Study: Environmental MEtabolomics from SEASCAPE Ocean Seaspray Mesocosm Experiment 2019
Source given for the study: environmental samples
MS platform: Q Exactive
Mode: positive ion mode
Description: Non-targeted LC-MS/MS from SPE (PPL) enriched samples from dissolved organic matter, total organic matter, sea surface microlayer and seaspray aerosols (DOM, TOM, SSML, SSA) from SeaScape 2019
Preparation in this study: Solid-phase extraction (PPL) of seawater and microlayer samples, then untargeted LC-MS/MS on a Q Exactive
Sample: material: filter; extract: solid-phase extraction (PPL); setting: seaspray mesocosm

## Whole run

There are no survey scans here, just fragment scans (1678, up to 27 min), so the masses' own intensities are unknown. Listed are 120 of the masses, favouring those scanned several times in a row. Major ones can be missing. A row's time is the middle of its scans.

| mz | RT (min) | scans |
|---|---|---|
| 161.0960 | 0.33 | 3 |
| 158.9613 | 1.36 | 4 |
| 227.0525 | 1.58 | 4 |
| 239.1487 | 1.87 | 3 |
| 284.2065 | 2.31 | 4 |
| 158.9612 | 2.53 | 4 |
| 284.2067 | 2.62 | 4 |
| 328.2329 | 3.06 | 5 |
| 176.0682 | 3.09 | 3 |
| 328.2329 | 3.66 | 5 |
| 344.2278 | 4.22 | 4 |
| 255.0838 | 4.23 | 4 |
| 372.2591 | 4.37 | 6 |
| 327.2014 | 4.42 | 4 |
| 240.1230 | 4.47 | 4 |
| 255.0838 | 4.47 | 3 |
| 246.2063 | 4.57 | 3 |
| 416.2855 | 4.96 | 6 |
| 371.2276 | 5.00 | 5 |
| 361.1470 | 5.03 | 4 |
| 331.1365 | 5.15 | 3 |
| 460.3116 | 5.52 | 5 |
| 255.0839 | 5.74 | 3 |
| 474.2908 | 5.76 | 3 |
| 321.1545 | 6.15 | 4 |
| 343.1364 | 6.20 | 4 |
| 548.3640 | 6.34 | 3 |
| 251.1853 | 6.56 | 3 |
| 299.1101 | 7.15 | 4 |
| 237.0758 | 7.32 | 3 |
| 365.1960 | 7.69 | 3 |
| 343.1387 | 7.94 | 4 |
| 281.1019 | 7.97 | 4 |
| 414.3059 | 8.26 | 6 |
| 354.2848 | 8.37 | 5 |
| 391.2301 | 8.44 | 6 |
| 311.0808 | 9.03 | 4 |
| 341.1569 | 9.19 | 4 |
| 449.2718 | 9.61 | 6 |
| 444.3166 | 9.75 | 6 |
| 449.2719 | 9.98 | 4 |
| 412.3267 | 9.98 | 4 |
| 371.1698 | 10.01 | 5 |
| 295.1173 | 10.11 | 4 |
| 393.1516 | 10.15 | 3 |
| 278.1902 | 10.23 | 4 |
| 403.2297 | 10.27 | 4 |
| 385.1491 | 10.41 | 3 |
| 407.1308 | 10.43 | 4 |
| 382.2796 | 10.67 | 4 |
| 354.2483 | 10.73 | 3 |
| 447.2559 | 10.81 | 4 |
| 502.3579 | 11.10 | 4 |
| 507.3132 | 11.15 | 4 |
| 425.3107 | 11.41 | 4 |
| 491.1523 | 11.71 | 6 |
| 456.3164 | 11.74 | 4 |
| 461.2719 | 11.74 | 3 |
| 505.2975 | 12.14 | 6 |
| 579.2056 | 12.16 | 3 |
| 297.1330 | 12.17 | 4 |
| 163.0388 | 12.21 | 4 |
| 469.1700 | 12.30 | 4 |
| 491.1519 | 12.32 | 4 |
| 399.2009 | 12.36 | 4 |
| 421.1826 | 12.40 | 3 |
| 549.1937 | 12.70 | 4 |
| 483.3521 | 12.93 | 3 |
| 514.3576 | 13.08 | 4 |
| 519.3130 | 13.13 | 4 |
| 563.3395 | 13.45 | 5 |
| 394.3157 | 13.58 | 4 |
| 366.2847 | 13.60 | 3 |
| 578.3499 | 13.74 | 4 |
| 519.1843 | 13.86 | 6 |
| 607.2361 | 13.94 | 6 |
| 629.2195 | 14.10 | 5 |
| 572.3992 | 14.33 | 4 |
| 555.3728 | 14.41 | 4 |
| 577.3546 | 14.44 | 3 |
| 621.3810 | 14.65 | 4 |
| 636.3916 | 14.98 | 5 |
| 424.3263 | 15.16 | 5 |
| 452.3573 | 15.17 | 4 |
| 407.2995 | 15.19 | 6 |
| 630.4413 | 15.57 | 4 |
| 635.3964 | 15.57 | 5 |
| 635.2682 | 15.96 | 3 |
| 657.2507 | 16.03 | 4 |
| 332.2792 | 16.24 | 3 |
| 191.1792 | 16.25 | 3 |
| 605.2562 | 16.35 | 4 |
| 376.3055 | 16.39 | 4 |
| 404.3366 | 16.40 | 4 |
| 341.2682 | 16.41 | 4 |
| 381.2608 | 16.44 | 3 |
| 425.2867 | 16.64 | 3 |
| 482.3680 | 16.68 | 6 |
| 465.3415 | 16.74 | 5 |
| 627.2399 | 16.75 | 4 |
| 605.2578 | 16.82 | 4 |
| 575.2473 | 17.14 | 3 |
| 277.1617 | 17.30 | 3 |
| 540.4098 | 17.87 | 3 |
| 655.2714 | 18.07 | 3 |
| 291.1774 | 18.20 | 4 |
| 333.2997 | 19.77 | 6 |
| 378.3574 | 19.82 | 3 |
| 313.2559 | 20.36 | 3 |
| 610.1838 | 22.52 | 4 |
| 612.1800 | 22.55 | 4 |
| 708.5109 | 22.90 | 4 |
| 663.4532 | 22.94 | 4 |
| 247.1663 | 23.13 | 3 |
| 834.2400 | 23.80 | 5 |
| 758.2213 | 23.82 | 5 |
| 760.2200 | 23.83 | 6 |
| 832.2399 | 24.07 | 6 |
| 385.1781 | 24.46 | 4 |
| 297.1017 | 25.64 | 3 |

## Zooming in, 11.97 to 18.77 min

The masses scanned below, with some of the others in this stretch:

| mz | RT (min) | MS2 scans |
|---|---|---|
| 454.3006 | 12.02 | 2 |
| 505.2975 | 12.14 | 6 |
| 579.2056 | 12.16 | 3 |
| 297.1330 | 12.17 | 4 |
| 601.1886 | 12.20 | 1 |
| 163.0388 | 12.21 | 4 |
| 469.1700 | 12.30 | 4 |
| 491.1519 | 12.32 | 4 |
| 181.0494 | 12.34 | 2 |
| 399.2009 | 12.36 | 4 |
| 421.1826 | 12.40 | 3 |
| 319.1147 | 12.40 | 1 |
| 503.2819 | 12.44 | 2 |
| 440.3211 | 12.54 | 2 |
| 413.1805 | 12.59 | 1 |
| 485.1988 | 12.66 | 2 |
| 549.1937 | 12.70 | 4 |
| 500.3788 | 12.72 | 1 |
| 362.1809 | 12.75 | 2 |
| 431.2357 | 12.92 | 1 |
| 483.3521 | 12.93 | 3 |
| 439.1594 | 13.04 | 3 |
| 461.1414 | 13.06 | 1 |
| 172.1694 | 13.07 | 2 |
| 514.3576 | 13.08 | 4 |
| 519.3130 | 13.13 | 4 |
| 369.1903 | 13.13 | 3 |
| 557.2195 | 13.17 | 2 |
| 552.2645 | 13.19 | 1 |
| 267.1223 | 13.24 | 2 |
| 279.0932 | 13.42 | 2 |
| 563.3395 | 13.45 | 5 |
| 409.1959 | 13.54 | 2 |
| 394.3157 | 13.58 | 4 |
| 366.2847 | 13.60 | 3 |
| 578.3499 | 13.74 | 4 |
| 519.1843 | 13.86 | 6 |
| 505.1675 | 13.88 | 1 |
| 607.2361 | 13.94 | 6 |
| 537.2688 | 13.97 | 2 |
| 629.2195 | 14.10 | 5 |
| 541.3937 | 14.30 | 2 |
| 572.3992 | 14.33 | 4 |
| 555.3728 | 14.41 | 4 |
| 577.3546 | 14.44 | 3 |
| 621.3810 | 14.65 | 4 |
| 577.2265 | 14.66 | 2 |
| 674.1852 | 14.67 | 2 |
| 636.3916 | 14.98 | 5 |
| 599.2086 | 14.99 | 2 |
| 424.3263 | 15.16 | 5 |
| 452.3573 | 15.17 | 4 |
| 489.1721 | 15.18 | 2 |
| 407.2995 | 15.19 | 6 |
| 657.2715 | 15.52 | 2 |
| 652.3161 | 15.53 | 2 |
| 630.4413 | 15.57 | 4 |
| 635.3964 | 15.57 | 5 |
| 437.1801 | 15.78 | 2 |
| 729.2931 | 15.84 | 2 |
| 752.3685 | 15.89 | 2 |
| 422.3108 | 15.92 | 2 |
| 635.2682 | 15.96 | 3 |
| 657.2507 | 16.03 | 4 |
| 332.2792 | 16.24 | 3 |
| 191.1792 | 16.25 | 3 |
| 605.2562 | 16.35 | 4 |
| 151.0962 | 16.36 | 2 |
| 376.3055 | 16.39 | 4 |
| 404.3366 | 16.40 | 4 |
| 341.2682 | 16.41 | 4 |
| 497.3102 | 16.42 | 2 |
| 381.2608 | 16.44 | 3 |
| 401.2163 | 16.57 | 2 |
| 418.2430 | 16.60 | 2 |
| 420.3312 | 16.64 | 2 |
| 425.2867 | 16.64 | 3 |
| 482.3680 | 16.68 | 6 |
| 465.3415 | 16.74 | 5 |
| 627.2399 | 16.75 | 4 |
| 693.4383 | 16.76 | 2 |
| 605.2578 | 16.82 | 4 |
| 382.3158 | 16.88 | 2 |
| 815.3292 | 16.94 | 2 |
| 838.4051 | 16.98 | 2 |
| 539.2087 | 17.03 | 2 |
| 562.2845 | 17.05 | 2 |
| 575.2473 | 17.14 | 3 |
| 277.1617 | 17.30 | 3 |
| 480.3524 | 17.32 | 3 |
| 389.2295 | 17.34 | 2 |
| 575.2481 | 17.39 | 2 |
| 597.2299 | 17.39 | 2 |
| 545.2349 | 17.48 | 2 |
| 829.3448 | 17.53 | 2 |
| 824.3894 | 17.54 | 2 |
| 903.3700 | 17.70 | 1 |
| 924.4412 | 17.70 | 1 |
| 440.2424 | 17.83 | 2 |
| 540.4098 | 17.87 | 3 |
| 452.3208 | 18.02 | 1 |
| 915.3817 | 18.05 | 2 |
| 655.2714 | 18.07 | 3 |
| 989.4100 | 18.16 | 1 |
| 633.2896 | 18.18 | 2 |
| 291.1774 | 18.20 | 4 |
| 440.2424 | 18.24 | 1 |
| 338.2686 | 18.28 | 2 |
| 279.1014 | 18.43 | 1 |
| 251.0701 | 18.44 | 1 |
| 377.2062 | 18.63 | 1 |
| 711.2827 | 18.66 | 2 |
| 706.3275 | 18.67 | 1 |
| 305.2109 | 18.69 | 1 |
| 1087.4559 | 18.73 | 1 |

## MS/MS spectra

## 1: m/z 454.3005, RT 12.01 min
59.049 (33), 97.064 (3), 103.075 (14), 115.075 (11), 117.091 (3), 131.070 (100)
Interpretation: Best ion formula, uncertain: C21H44NO9+.
Assigned peaks:
  m/z 59.049 C3H7O+
  m/z 103.075 C5H11O2+
  m/z 115.075 C6H11O2+
  m/z 131.070 C6H11O3+

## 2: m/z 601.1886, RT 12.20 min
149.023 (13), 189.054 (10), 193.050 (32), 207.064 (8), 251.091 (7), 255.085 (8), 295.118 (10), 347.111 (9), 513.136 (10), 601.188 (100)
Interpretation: Best ion formula, uncertain: C28H34NaO13+.
Assigned peaks:
  m/z 149.023 C8H5O3+
  m/z 189.054 C11H9O3+
  m/z 193.050 C10H9O4+
  m/z 207.064 C11H11O4+
  m/z 251.091 C13H15O5+
  m/z 255.085 C12H15O6+
  m/z 295.118 C15H19O6+
  m/z 347.111 C18H19O7+
  m/z 513.136 C24H26NaO11+ (C4H8O2 lost)
  m/z 601.188 C28H34NaO13+ (precursor)
Ranked candidates for C28H34O13 [M+Na]+:
  O=C(OCCOCCO)c1ccc(C(=O)OCCOCCOC(=O)c2ccc(C(=O)OCCOCCO)cc2)cc1 (in silico), p=9%
  O=C(OCCOCCO)c1ccccc1C(=O)OCCOCCOC(=O)c1ccccc1C(=O)OCCOCCO, p=5%
  none of these, p=86%

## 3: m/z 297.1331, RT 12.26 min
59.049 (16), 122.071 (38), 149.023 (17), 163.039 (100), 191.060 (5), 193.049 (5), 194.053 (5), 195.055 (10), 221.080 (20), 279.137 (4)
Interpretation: Ion C15H21O6+, likely [M+H]+ of C15H20O6; structure open.
Assigned peaks:
  m/z 59.049 C3H7O+
  m/z 149.023 C8H5O3+
  m/z 163.039 C9H7O3+
  m/z 193.049 C10H9O4+
  m/z 221.080 C12H13O4+ (C3H8O2 lost)

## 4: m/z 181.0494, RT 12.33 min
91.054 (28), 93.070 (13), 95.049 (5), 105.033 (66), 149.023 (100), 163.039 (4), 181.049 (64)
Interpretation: Ion formula C9H9O4+; adduct and structure open.
Assigned peaks:
  m/z 91.054 C7H7+ (C2H2O4 lost)
  m/z 93.070 C7H9+ (C2O4 lost)
  m/z 95.049 C6H7O+ (C3H2O3 lost)
  m/z 105.033 C7H5O+ (C2H4O3 lost)
  m/z 149.023 C8H5O3+ (CH4O lost)
  m/z 181.049 C9H9O4+ (precursor)

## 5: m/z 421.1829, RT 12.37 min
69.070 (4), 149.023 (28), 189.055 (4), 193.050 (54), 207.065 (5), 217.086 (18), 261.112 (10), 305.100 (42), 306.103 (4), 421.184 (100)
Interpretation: Ion C20H30NaO8+, likely [M+Na]+ of C20H30O8; structure open. Class: Benzene and substituted derivatives.
Assigned peaks:
  m/z 69.070 C5H9+
  m/z 149.023 C8H5O3+
  m/z 189.055 C11H9O3+
  m/z 193.050 C10H9O4+
  m/z 207.065 C11H11O4+
  m/z 217.086 C13H13O3+
  m/z 261.112 C15H17O4+
  m/z 305.100 C14H18NaO6+
  m/z 421.184 C20H30NaO8+ (precursor)
Ranked candidates for C20H30O8 [M+Na]+:
  bis[2-(2-ethoxyethoxy)ethyl] benzene-1,2-dicarboxylate, CCOCCOCCOC(=O)c1ccccc1C(=O)OCCOCCOCC, p=17%
  bis[2-(2-ethoxyethoxy)ethyl] benzene-1,3-dicarboxylate, CCOCCOCCOC(=O)c1cccc(C(=O)OCCOCCOCC)c1, p=9%
  bis[2-(2-ethoxyethoxy)ethyl] benzene-1,4-dicarboxylate, CCOCCOCCOC(=O)c1ccc(C(=O)OCCOCCOCC)cc1, p=8%
  bis[1-(1-ethoxyethoxy)ethyl] benzene-1,4-dicarboxylate, CCOC(C)OC(C)OC(=O)c1ccc(C(=O)OC(C)OC(C)OCC)cc1, p=5%
  bis[2,2-bis(hydroxymethyl)butyl] benzene-1,4-dicarboxylate, CCC(CO)(CO)COC(=O)c1ccc(C(=O)OCC(CC)(CO)CO)cc1, p=4%
  none of these, p=57%

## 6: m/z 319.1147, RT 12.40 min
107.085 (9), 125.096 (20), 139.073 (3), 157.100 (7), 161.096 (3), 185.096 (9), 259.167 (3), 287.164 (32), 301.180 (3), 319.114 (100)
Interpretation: Best ion formula, uncertain: C15H20NaO6+.
Assigned peaks:
  m/z 107.085 C8H11+
  m/z 125.096 C8H13O+
  m/z 139.073 C6H12NaO2+
  m/z 157.100 C12H13+
  m/z 161.096 C11H13O+
  m/z 185.096 C13H13O+
  m/z 319.114 C15H20NaO6+ (precursor)
Ranked candidates for C15H20O6 [M+Na]+:
  Deoxynivalenol, CC1=CC2OC3C(O)CC(C)(C34CO4)C2(CO)C(O)C1=O, p=31%
  CC1=CC2OC3(O)C(O)(O)CC(C)(C2(C)CC1=O)C31CO1, p=5%
  none of these, p=64%

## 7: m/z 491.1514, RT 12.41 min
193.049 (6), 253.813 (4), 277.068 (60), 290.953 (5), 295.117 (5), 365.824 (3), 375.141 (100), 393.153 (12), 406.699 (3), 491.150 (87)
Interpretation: Ion C22H28NaO11+, likely [M+Na]+ of C22H28O11; structure open.
Assigned peaks:
  m/z 193.049 C10H9O4+
  m/z 277.068 C12H14NaO6+
  m/z 295.117 C15H19O6+
  m/z 375.141 C18H24NaO7+
  m/z 393.153 C20H25O8+ (C2H3NaO3 lost)
  m/z 491.150 C22H28NaO11+ (precursor)

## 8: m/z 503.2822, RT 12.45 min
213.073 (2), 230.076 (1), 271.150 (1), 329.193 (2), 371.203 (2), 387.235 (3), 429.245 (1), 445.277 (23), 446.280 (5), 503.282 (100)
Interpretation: Best ion formula, uncertain: C23H44NaO10+.
Assigned peaks:
  m/z 213.073 C8H14NaO5+
  m/z 271.150 C12H24NaO5+
  m/z 329.193 C15H30NaO6+
  m/z 371.203 C17H32NaO7+
  m/z 387.235 C18H36NaO7+
  m/z 429.245 C20H38NaO8+ (C3H6O2 lost)
  m/z 445.277 C21H42NaO8+ (C2H2O2 lost)
  m/z 503.282 C23H44NaO10+ (precursor)

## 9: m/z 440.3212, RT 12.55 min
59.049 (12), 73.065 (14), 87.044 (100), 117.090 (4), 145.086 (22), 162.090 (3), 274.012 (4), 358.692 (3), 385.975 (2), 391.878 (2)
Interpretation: Ion C21H46NO8+, likely [M+NH4]+ of C21H42O8; structure open. This scan alone may not settle the call.
Assigned peaks:
  m/z 59.049 C3H7O+
  m/z 73.065 C4H9O+
  m/z 87.044 C4H7O2+
  m/z 117.090 C6H13O2+
  m/z 145.086 C7H13O3+

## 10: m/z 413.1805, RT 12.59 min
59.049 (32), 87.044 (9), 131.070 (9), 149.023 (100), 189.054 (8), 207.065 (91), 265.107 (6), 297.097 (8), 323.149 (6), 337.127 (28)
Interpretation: Ion C20H29O9+, likely [M+H]+ of C20H28O9; structure open.
Assigned peaks:
  m/z 59.049 C3H7O+
  m/z 87.044 C4H7O2+
  m/z 131.070 C6H11O3+
  m/z 149.023 C8H5O3+
  m/z 189.054 C11H9O3+
  m/z 207.065 C11H11O4+
  m/z 265.107 C14H17O5+
  m/z 297.097 C14H17O7+
  m/z 323.149 C17H23O6+ (C3H6O3 lost)
  m/z 337.127 C17H21O7+ (C3H8O2 lost)

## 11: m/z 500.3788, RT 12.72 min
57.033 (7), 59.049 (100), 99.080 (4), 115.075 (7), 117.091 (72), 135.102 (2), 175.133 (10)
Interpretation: [M+NH4]+ of C24H50O9, probably PPG (8), CC(O)COC(C)COC(C)COC(C)COC(C)COC(C)COC(C)COC(C)CO. Class: Organooxygen compounds.
Assigned peaks:
  m/z 57.033 C3H5O+
  m/z 59.049 C3H7O+
  m/z 99.080 C6H11O+
  m/z 115.075 C6H11O2+
  m/z 117.091 C6H13O2+
  m/z 175.133 C9H19O3+
Ranked candidates for C24H50O9 [M+NH4]+:
  PPG (8), CC(O)COC(C)COC(C)COC(C)COC(C)COC(C)COC(C)COC(C)CO, p=72%
  CC(O)COC(C)COC(C)COC(C)COCC(C)OCC(C)OCC(C)OCC(C)O, p=6%
  none of these, p=22%

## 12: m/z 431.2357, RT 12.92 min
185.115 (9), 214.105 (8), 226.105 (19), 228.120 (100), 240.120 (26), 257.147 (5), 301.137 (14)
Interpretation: Candidate ion formulas, none certain: C18H36N2NaO8+ 0.11. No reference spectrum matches.

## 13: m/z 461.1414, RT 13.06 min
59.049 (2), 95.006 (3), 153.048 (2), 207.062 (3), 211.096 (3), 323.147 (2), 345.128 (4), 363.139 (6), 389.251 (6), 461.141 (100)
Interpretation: Best ion formula, uncertain: C21H26NaO10+.

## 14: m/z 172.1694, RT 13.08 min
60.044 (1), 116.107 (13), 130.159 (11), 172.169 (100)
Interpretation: [M+H]+ of C10H21NO, probably N,N-Dibutylacetamide, CCCCN(CCCC)C(C)=O.
Assigned peaks:
  m/z 60.044 C2H6NO+
  m/z 116.107 C6H14NO+ (C4H8 lost)
  m/z 130.159 C8H20N+ (C2H2O lost)
  m/z 172.169 C10H22NO+ (precursor)
Ranked candidates for C10H21NO [M+H]+:
  N,N-Dibutylacetamide, CCCCN(CCCC)C(C)=O, p=71%
  none of these, p=29%

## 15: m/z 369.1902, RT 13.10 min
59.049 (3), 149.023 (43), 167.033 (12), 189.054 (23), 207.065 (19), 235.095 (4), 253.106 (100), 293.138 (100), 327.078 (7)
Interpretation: Ion C19H29O7+, likely [M+H]+ of C19H28O7; structure open.
Assigned peaks:
  m/z 149.023 C8H5O3+
  m/z 167.033 C8H7O4+
  m/z 189.054 C11H9O3+
  m/z 207.065 C11H11O4+
  m/z 253.106 C13H17O5+
  m/z 293.138 C16H21O5+ (C3H8O2 lost)

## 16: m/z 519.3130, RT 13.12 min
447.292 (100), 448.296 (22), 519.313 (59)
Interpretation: Ion C24H48NaO10+, likely [M+Na]+ of C24H48O10; structure open.
Assigned peaks:
  m/z 447.292 C21H44NaO8+ (C3H4O2 lost)
  m/z 519.313 C24H48NaO10+ (precursor)
Ranked candidates for C24H48O10 [M+Na]+:
  CC(O)COC(C)COC(C)COC(C)COC(C)COC(C)COC(C)COCCC(=O)O, p=22%
  CC(O)COC(C)COC(C)COC(C)COC(C)COC(C)COC(C)COC(C)C(=O)O (in silico), p=4%
  CCCCCCCOCCOCCOCCOCCOCCOCCOCCOCCC(=O)O, p=3%
  CC(CO)OCC(C)OCC(C)OCC(C)OCC(C)OCC(C)OCC(C)OCCC(=O)O (in silico), p=3%
  none of these, p=68%

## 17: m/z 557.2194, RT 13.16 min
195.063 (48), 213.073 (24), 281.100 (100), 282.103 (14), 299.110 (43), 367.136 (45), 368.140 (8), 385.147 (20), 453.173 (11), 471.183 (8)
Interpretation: [M+Na]+ of C24H38O13, probably CC(O)CC(=O)OC(C)CC(=O)OC(C)CC(=O)OC(C)CC(=O)OC(C)CC(=O)OC(C)CC(=O)O.
Assigned peaks:
  m/z 195.063 C8H12NaO4+
  m/z 213.073 C8H14NaO5+
  m/z 281.100 C12H18NaO6+
  m/z 299.110 C12H20NaO7+
  m/z 367.136 C16H24NaO8+
  m/z 385.147 C16H26NaO9+
Ranked candidates for C24H38O13 [M+Na]+:
  CC(O)CC(=O)OC(C)CC(=O)OC(C)CC(=O)OC(C)CC(=O)OC(C)CC(=O)OC(C)CC(=O)O, p=79%
  none of these, p=21%

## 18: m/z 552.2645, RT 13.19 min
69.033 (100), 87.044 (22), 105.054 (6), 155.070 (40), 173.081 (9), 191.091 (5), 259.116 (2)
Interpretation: Elutes with scan 17, and the two masses fit one molecule, C24H38O13, as [M+Na]+ there and [M+NH4]+ here. [M+NH4]+ of C24H38O13, probably CC(O)CC(=O)OC(C)CC(=O)OC(C)CC(=O)OC(C)CC(=O)OC(C)CC(=O)OC(C)CC(=O)O.
Assigned peaks:
  m/z 69.033 C4H5O+
  m/z 87.044 C4H7O2+
  m/z 105.054 C4H9O3+
  m/z 155.070 C8H11O3+
  m/z 173.081 C8H13O4+
  m/z 191.091 C8H15O5+
Ranked candidates for C24H38O13 [M+NH4]+:
  CC(O)CC(=O)OC(C)CC(=O)OC(C)CC(=O)OC(C)CC(=O)OC(C)CC(=O)OC(C)CC(=O)O, p=79%
  none of these, p=21%

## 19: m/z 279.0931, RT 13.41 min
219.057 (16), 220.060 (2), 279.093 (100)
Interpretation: Best ion formula, uncertain: C18H16OP+. This scan alone may not settle the call.

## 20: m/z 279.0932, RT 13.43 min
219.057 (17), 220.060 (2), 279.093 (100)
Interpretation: Best ion formula, uncertain: C18H16OP+. This scan alone may not settle the call.

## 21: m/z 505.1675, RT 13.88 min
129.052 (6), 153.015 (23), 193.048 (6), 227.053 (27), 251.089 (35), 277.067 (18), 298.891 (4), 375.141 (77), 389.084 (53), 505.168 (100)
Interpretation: Ion C23H30NaO11+, likely [M+Na]+ of C23H30O11; structure open.
Assigned peaks:
  m/z 129.052 C4H10NaO3+
  m/z 153.015 C5H6NaO4+
  m/z 227.053 C8H12NaO6+
  m/z 251.089 C11H16NaO5+
  m/z 277.067 C12H14NaO6+
  m/z 375.141 C18H24NaO7+
  m/z 389.084 C17H18NaO9+
  m/z 505.168 C23H30NaO11+ (precursor)

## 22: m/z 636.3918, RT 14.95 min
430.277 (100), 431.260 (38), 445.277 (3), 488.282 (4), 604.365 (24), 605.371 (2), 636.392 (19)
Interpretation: Mass differences fit CH4O to 604.365. No formula scored well. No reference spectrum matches.

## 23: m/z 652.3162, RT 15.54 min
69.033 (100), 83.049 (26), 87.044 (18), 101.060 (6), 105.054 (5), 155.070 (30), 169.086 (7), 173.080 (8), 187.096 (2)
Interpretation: Ion C29H50NO15+, likely [M+NH4]+ of C29H46O15; structure open.
Assigned peaks:
  m/z 69.033 C4H5O+
  m/z 83.049 C5H7O+
  m/z 87.044 C4H7O2+
  m/z 101.060 C5H9O2+
  m/z 105.054 C4H9O3+
  m/z 155.070 C8H11O3+
  m/z 169.086 C9H13O3+
  m/z 173.080 C8H13O4+
Ranked candidates for C29H46O15 [M+NH4]+:
  COC(=O)CC(C)OC(=O)CC(C)OC(=O)CC(C)OC(=O)CC(C)OC(=O)CC(C)OC(=O)CC(C)OC(=O)CC(C)O (in silico), p=17%
  none of these, p=83%

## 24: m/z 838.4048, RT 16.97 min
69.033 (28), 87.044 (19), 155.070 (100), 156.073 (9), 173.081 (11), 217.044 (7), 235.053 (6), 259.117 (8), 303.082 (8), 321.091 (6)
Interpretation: Best ion formula, uncertain: C38H64NO19+.
Assigned peaks:
  m/z 69.033 C4H5O+
  m/z 87.044 C4H7O2+
  m/z 155.070 C8H11O3+
  m/z 173.081 C8H13O4+
  m/z 259.117 C12H19O6+
  m/z 321.091 C23H13O2+
Ranked candidates for C38H60O19 [M+NH4]+:
  CCOC(=O)CC(C)OC(=O)CC(C)OC(=O)CC(C)OC(=O)CC(C)OC(=O)CC(C)OC(=O)CC(C)OC(=O)CC(C)OC(=O)CC(C)OC(=O)CC(C)O (in silico), p=15%
  none of these, p=85%

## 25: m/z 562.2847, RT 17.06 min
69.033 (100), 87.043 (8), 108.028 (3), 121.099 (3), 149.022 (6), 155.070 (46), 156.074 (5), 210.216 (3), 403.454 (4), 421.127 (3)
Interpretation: Fragments with one fitting formula: 155.070 C8H11O3+, 69.033 C4H5O+. No formula scored well. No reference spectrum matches.

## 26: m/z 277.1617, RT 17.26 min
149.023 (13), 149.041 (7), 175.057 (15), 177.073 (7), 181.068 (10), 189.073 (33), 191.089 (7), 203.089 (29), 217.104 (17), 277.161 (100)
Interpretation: Ion formula C17H25OS+; adduct and structure open.
Assigned peaks:
  m/z 149.041 C9H9S+
  m/z 175.057 C11H11S+
  m/z 177.073 C11H13S+
  m/z 181.068 C10H13OS+ (C7H12 lost)
  m/z 189.073 C12H13S+ (C5H12O lost)
  m/z 191.089 C12H15S+ (C5H10O lost)
  m/z 203.089 C13H15S+ (C4H10O lost)
  m/z 217.104 C14H17S+ (C3H8O lost)
  m/z 277.161 C17H25OS+ (precursor)

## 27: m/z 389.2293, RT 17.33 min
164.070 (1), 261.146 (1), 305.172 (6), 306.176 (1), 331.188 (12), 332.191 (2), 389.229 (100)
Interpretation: Best ion formula, uncertain: C21H34NaO5+.
Assigned peaks:
  m/z 261.146 C14H22NaO3+
  m/z 305.172 C16H26NaO4+ (C5H8O lost)
  m/z 331.188 C18H28NaO4+ (C3H6O lost)
  m/z 389.229 C21H34NaO5+ (precursor)

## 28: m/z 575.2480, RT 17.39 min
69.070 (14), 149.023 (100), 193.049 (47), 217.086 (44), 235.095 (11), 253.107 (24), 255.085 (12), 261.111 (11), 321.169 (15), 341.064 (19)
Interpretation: Ion C30H39O11+, likely [M+H]+ of C30H38O11; structure open.
Assigned peaks:
  m/z 69.070 C5H9+
  m/z 149.023 C8H5O3+
  m/z 193.049 C10H9O4+
  m/z 217.086 C13H13O3+
  m/z 235.095 C13H15O4+
  m/z 253.107 C13H17O5+
  m/z 255.085 C12H15O6+
  m/z 261.111 C15H17O4+
  m/z 321.169 C18H25O5+
  m/z 341.064 C18H13O7+

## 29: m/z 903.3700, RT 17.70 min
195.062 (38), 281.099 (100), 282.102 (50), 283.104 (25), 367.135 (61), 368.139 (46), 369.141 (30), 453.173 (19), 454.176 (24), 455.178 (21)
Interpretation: Best ion formula, uncertain: C40H62NaO21+. What was isolated is the M+2 isotope of that ion.

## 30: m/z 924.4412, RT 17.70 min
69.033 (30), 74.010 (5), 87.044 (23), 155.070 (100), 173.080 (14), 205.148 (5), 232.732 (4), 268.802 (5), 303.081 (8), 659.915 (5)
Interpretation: Fragments with one fitting formula: 155.070 C8H11O3+, 87.044 C4H7O2+, 69.033 C4H5O+. No formula scored well. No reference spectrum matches.

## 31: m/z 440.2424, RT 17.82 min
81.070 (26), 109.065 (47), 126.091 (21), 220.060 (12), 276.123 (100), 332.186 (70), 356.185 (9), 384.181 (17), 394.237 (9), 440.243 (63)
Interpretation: Ion formula C26H34NO5+; adduct and structure open.
Assigned peaks:
  m/z 81.070 C6H9+
  m/z 109.065 C7H9O+
  m/z 126.091 C7H12NO+
  m/z 220.060 C11H10NO4+
  m/z 276.123 C15H18NO4+
  m/z 332.186 C19H26NO4+
  m/z 356.185 C21H26NO4+ (C5H8O lost)
  m/z 384.181 C22H26NO5+ (C4H8 lost)
  m/z 394.237 C25H32NO3+ (CH2O2 lost)
  m/z 440.243 C26H34NO5+ (precursor)

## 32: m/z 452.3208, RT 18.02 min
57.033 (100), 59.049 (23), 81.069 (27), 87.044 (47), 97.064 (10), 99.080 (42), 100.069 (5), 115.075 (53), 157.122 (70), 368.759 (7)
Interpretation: Ion C22H46NO8+, likely [M+NH4]+ of C22H42O8; structure open.
Assigned peaks:
  m/z 57.033 C3H5O+
  m/z 59.049 C3H7O+
  m/z 81.069 C6H9+
  m/z 87.044 C4H7O2+
  m/z 97.064 C6H9O+
  m/z 99.080 C6H11O+
  m/z 115.075 C6H11O2+
  m/z 157.122 C9H17O2+

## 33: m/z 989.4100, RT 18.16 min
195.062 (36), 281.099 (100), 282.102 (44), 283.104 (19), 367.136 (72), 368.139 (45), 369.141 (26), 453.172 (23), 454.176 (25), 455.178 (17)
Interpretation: Best ion formula, uncertain: C44H68NaO23+. What was isolated is the M+2 isotope of that ion.

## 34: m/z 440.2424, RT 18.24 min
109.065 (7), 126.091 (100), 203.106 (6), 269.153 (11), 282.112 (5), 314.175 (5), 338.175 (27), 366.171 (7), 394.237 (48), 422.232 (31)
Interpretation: Ion formula C26H34NO5+; adduct and structure open.
Assigned peaks:
  m/z 109.065 C7H9O+
  m/z 126.091 C7H12NO+
  m/z 203.106 C13H15O2+
  m/z 269.153 C18H21O2+
  m/z 282.112 C17H16NO3+
  m/z 314.175 C19H24NO3+
  m/z 338.175 C21H24NO3+
  m/z 366.171 C22H24NO4+ (C4H10O lost)
  m/z 394.237 C25H32NO3+ (CH2O2 lost)
  m/z 422.232 C26H32NO4+ (H2O lost)

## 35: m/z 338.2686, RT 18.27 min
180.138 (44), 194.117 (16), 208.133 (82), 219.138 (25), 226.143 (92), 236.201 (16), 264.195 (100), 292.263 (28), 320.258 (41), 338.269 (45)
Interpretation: Ion C20H36NO3+, likely [M+H]+ of C20H35NO3; structure open.
Assigned peaks:
  m/z 180.138 C11H18NO+
  m/z 194.117 C11H16NO2+
  m/z 208.133 C12H18NO2+
  m/z 226.143 C12H20NO3+
  m/z 236.201 C15H26NO+
  m/z 264.195 C16H26NO2+ (C4H10O lost)
  m/z 292.263 C19H34NO+ (CH2O2 lost)
  m/z 320.258 C20H34NO2+ (H2O lost)
  m/z 338.269 C20H36NO3+ (precursor)

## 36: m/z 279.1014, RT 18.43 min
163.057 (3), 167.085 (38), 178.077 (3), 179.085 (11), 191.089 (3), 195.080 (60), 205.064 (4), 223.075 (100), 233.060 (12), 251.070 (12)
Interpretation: Ion formula C18H15O3+; adduct and structure open.
Assigned peaks:
  m/z 167.085 C13H11+
  m/z 179.085 C14H11+
  m/z 195.080 C14H11O+ (C4H4O2 lost)
  m/z 205.064 C15H9O+ (C3H6O2 lost)
  m/z 223.075 C15H11O2+ (C3H4O lost)
  m/z 233.060 C16H9O2+ (C2H6O lost)
  m/z 251.070 C16H11O3+ (C2H4 lost)

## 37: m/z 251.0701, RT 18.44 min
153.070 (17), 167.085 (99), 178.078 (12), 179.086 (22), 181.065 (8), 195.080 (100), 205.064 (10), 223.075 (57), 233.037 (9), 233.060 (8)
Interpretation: Ion C16H11O3+, likely [M+H]+ of C16H10O3; structure open.
Assigned peaks:
  m/z 153.070 C12H9+ (C4H2O3 lost)
  m/z 167.085 C13H11+ (C3O3 lost)
  m/z 178.078 C14H10+•
  m/z 179.086 C14H11+ (C2O3 lost)
  m/z 181.065 C13H9O+ (C3H2O2 lost)
  m/z 195.080 C14H11O+ (C2O2 lost)
  m/z 205.064 C15H9O+ (CH2O2 lost)
  m/z 223.075 C15H11O2+ (CO lost)
  m/z 233.060 C16H9O2+ (H2O lost)
Ranked candidates for C16H10O3 [M+H]+:
  2-oxo-3-phenylchromene-4-carbaldehyde, O=Cc1c(-c2ccccc2)c(=O)oc2ccccc12, p=18%
  2,3-Diphenylmaleic anhydride, O=C1OC(=O)C(c2ccccc2)=C1c1ccccc1, p=9%
  1-oxo-4-phenylisochromene-3-carbaldehyde, O=Cc1oc(=O)c2ccccc2c1-c1ccccc1, p=5%
  O=Cc1ccccc1-c1cc2ccccc2oc1=O (in silico), p=3%
  none of these, p=65%

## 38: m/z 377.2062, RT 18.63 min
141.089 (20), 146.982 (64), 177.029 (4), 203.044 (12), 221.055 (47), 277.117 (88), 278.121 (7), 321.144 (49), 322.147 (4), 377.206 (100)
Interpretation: Ion C16H35NaO6P+, likely [M+Na]+ of C16H35O6P; structure open. Class: Organic phosphoric acids and derivatives.
Assigned peaks:
  m/z 141.089 C6H14NaO2+
  m/z 146.982 C2H5NaO4P+
  m/z 177.029 C4H11NaO4P+
  m/z 203.044 C6H13NaO4P+
  m/z 221.055 C6H15NaO5P+
  m/z 277.117 C10H23NaO5P+
  m/z 321.144 C12H27NaO6P+ (C4H8 lost)
  m/z 377.206 C16H35NaO6P+ (precursor)
Ranked candidates for C16H35O6P [M+Na]+:
  CCCCOCCOP(=O)(OCCCC)OCCOCCCC (in silico), p=22%
  none of these, p=78%

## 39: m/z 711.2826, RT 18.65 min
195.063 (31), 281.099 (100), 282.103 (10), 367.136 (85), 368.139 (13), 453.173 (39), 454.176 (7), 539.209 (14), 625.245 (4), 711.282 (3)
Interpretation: Ion formula C32H48NaO16+; adduct and structure open.
Assigned peaks:
  m/z 195.063 C8H12NaO4+
  m/z 281.099 C12H18NaO6+
  m/z 367.136 C16H24NaO8+
  m/z 453.173 C20H30NaO10+
  m/z 539.209 C24H36NaO12+
  m/z 711.282 C32H48NaO16+ (precursor)

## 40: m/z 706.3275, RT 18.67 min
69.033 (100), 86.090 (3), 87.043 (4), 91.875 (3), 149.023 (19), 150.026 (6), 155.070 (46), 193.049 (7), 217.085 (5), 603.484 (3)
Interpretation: Ion C32H52NO16+, likely [M+NH4]+ of C32H48O16; structure open. This ion alone may not settle the call.
Assigned peaks:
  m/z 69.033 C4H5O+
  m/z 149.023 C8H5O3+
  m/z 155.070 C8H11O3+
  m/z 193.049 C10H9O4+
  m/z 217.085 C13H13O3+

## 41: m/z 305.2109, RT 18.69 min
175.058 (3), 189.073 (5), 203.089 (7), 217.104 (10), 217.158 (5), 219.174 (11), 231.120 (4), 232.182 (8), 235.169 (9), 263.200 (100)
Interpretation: Ion formula C19H29O3+; adduct and structure open.
Assigned peaks:
  m/z 217.158 C15H21O+ (C4H8O2 lost)
  m/z 219.174 C15H23O+ (C4H6O2 lost)
  m/z 235.169 C15H23O2+ (C4H6O lost)
  m/z 263.200 C17H27O2+ (C2H2O lost)
Ranked candidates for C19H30O4 [M+H-H2O]+:
  CCOC(=O)CC(O)c1cc(C(C)(C)C)c(O)c(C(C)(C)C)c1 (in silico), p=13%
  none of these, p=87%

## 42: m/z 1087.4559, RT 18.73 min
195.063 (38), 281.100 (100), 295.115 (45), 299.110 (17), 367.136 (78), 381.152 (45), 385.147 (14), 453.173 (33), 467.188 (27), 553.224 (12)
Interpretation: Best ion formula, uncertain: C49H76NaO25+.
Assigned peaks:
  m/z 195.063 C8H12NaO4+
  m/z 281.100 C12H18NaO6+
  m/z 295.115 C13H20NaO6+
  m/z 299.110 C12H20NaO7+
  m/z 367.136 C16H24NaO8+
  m/z 381.152 C17H26NaO8+
  m/z 385.147 C16H26NaO9+
  m/z 453.173 C20H30NaO10+

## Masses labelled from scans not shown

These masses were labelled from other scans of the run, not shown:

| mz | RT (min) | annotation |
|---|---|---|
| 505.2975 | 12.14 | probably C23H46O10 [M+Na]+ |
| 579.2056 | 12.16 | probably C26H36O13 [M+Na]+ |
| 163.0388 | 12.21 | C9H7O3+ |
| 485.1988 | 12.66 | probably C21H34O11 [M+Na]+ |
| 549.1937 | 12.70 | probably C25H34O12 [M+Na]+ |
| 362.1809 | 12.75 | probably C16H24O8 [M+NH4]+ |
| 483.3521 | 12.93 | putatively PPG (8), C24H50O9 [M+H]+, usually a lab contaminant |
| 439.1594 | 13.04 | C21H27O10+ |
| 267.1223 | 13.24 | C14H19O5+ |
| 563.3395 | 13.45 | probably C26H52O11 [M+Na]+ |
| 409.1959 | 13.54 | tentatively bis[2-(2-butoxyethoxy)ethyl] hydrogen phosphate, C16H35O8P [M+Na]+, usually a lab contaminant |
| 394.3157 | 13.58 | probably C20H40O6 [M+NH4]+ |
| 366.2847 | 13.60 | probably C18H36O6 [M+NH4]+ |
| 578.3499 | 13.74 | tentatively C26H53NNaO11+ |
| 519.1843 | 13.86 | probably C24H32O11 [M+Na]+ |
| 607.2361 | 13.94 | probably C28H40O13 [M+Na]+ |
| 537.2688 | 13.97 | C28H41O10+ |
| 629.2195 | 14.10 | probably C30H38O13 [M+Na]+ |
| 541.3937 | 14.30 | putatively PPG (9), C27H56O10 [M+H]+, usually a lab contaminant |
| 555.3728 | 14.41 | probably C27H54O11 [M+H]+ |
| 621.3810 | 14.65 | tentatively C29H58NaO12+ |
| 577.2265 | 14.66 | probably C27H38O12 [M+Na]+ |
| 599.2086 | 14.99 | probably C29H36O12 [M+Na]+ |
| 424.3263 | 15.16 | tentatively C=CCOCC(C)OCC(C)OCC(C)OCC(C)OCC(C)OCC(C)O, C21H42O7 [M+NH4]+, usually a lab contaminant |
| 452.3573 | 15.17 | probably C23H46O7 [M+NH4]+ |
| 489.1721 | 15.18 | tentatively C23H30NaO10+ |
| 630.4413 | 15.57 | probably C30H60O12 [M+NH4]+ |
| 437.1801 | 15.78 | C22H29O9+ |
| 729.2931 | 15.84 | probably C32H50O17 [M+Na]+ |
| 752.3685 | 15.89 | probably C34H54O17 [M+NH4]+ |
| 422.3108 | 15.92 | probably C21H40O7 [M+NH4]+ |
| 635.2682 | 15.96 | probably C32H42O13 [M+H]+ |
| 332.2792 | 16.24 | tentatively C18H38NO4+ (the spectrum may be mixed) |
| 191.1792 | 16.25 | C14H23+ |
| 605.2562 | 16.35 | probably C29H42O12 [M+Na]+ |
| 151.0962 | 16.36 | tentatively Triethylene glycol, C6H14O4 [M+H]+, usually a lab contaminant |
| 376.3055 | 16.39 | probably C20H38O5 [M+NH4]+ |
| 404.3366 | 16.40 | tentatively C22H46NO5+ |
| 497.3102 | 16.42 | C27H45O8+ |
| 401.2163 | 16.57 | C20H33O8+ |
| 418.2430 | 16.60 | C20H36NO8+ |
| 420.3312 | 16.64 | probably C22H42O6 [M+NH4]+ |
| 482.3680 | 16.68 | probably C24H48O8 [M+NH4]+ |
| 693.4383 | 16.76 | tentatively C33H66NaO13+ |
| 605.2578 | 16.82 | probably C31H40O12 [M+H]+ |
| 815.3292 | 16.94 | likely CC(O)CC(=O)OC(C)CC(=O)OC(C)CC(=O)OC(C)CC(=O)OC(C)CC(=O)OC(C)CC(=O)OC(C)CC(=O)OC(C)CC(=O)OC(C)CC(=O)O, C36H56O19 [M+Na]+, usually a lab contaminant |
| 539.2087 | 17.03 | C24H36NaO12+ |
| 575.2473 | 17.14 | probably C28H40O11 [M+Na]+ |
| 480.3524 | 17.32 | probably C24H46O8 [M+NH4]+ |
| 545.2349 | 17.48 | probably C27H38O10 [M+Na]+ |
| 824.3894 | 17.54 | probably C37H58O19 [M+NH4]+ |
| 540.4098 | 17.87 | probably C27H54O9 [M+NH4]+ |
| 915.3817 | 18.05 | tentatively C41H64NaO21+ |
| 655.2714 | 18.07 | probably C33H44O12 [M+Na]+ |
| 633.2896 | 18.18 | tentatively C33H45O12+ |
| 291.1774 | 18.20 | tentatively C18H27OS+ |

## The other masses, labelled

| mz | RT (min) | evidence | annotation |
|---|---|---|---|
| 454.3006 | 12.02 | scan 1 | tentatively C21H44NO9+ |
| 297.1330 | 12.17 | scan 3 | probably C15H20O6 [M+H]+ |
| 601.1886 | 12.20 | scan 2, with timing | tentatively C28H34NaO13+, though it may just be [M+2Na-H]+ of the molecule that gives 579.2056 (C26H36O13) |
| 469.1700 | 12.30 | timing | probably [M+H]+ of the molecule that gives 491.1519 (C22H28O11) |
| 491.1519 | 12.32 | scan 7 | probably C22H28O11 [M+Na]+ |
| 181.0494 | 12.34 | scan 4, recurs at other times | C9H9O4+ (perhaps background, or a peak's tail) |
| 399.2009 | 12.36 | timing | probably [M+H]+ of the molecule that gives 421.1826 (C20H30O8) |
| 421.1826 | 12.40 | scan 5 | probably C20H30O8 [M+Na]+ |
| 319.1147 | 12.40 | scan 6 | tentatively C15H20NaO6+ |
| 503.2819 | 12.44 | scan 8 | tentatively C23H44NaO10+ |
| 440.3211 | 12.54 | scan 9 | probably C21H42O8 [M+NH4]+ |
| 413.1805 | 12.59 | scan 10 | probably C20H28O9 [M+H]+ |
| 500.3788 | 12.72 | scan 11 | likely PPG (8), C24H50O9 [M+NH4]+, usually a lab contaminant |
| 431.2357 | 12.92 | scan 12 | not assigned |
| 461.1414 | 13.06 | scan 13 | tentatively C21H26NaO10+ |
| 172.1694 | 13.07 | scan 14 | likely N,N-Dibutylacetamide, C10H21NO [M+H]+, usually a lab contaminant |
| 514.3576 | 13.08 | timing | probably [M+NH4]+ of the molecule that gives 519.3130 (C24H48O10) |
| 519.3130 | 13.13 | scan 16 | probably C24H48O10 [M+Na]+ |
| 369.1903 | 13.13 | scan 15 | probably C19H28O7 [M+H]+ |
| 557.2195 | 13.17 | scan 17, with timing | probably [M+Na]+ of the molecule that gives 552.2645 (C24H38O13), usually a lab contaminant |
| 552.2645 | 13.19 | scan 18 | likely CC(O)CC(=O)OC(C)CC(=O)OC(C)CC(=O)OC(C)CC(=O)OC(C)CC(=O)OC(C)CC(=O)O, C24H38O13 [M+NH4]+, usually a lab contaminant |
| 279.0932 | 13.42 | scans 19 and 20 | tentatively C18H16OP+ |
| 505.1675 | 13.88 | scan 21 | probably C23H30O11 [M+Na]+ |
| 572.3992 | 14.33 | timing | probably [M+NH4]+ of the molecule that gives 555.3728 (C27H54O11) |
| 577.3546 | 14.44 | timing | probably [M+Na]+ of the molecule that gives 555.3728 (C27H54O11) |
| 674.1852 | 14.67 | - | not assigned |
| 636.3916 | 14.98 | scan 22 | not assigned |
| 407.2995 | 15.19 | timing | probably [M+H]+ of the molecule that gives 424.3263 (tentatively C=CCOCC(C)OCC(C)OCC(C)OCC(C)OCC(C)OCC(C)O), usually a lab contaminant |
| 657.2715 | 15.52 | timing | probably [M+Na]+ of the molecule that gives 652.3161 (C29H46O15) |
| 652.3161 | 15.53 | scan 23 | probably C29H46O15 [M+NH4]+ |
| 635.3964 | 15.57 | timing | probably [M+Na]+ of the molecule that gives 630.4413 (C30H60O12) |
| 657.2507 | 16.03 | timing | probably [M+Na]+ of the molecule that gives 635.2682 (C32H42O13) |
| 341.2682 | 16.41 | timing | probably [M+H-H2O]+ of the molecule that gives 376.3055 (C20H38O5) |
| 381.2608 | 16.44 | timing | probably [M+Na]+ of the molecule that gives 376.3055 (C20H38O5) |
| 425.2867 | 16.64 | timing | probably [M+Na]+ of the molecule that gives 420.3312 (C22H42O6) |
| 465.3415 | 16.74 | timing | probably [M+H]+ of the molecule that gives 482.3680 (C24H48O8) |
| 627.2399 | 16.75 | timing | probably [M+Na]+ of the molecule that gives 605.2578 (C31H40O12) |
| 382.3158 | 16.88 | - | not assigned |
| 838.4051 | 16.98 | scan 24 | tentatively C38H64NO19+ |
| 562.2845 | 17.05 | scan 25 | not assigned |
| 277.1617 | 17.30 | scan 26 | C17H25OS+ |
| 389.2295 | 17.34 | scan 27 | tentatively C21H34NaO5+ |
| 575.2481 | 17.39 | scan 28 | probably C30H38O11 [M+H]+ |
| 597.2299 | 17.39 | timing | probably [M+Na]+ of the molecule that gives 575.2481 (C30H38O11) |
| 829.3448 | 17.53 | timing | probably [M+Na]+ of the molecule that gives 824.3894 (C37H58O19) |
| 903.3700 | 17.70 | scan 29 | perhaps an isotope peak of C40H62NaO21+ |
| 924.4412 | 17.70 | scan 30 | not assigned |
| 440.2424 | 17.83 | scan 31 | C26H34NO5+ |
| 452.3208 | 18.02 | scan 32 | probably C22H42O8 [M+NH4]+ |
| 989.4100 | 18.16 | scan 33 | perhaps an isotope peak of C44H68NaO23+ |
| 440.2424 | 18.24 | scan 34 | C26H34NO5+ |
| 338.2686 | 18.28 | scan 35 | probably C20H35NO3 [M+H]+ |
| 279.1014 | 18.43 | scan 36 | C18H15O3+ |
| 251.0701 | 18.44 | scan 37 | probably C16H10O3 [M+H]+ |
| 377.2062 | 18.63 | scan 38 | probably C16H35O6P [M+Na]+ |
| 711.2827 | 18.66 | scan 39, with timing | probably [M+Na]+ of the molecule that gives 706.3275 (C32H48O16) |
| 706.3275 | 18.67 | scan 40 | probably C32H48O16 [M+NH4]+ |
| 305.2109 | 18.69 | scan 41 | C19H29O3+ |
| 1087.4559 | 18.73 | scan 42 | tentatively C49H76NaO25+ |

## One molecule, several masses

- At 12.32 min, 2 masses probably come from one molecule, C22H28O11: 491.1519 [M+Na]+ and 469.1700 [M+H]+.
- At 12.40 min, 2 masses probably come from one molecule, C20H30O8: 421.1826 [M+Na]+ and 399.2009 [M+H]+.
- At 13.13 min, 2 masses probably come from one molecule, C24H48O10: 519.3130 [M+Na]+ and 514.3576 [M+NH4]+.
- At 13.19 min, 2 masses probably come from one molecule, likely CC(O)CC(=O)OC(C)CC(=O)OC(C)CC(=O)OC(C)CC(=O)OC(C)CC(=O)OC(C)CC(=O)O (C24H38O13), usually a lab contaminant: 552.2645 [M+NH4]+ and 557.2195 [M+Na]+.
- At 14.41 min, 3 masses probably come from one molecule, C27H54O11: 555.3728 [M+H]+, 577.3546 [M+Na]+ and 572.3992 [M+NH4]+.
- At 15.16 min, 2 masses probably come from one molecule, tentatively C=CCOCC(C)OCC(C)OCC(C)OCC(C)OCC(C)OCC(C)O (C21H42O7), usually a lab contaminant: 424.3263 [M+NH4]+ and 407.2995 [M+H]+.
- At 15.53 min, 2 masses probably come from one molecule, C29H46O15: 652.3161 [M+NH4]+ and 657.2715 [M+Na]+.
- At 15.57 min, 2 masses probably come from one molecule, C30H60O12: 630.4413 [M+NH4]+ and 635.3964 [M+Na]+.
- At 15.96 min, 2 masses probably come from one molecule, C32H42O13: 635.2682 [M+H]+ and 657.2507 [M+Na]+.
- At 16.39 min, 3 masses probably come from one molecule, C20H38O5: 376.3055 [M+NH4]+, 381.2608 [M+Na]+ and 341.2682 [M+H-H2O]+.
- At 16.64 min, 2 masses probably come from one molecule, C22H42O6: 420.3312 [M+NH4]+ and 425.2867 [M+Na]+.
- At 16.68 min, 2 masses probably come from one molecule, C24H48O8: 482.3680 [M+NH4]+ and 465.3415 [M+H]+.
- At 16.82 min, 2 masses probably come from one molecule, C31H40O12: 605.2578 [M+H]+ and 627.2399 [M+Na]+.
- At 17.39 min, 2 masses probably come from one molecule, C30H38O11: 575.2481 [M+H]+ and 597.2299 [M+Na]+.
- At 17.54 min, 2 masses probably come from one molecule, C37H58O19: 824.3894 [M+NH4]+ and 829.3448 [M+Na]+.
- At 18.67 min, 2 masses probably come from one molecule, C32H48O16: 706.3275 [M+NH4]+ and 711.2827 [M+Na]+.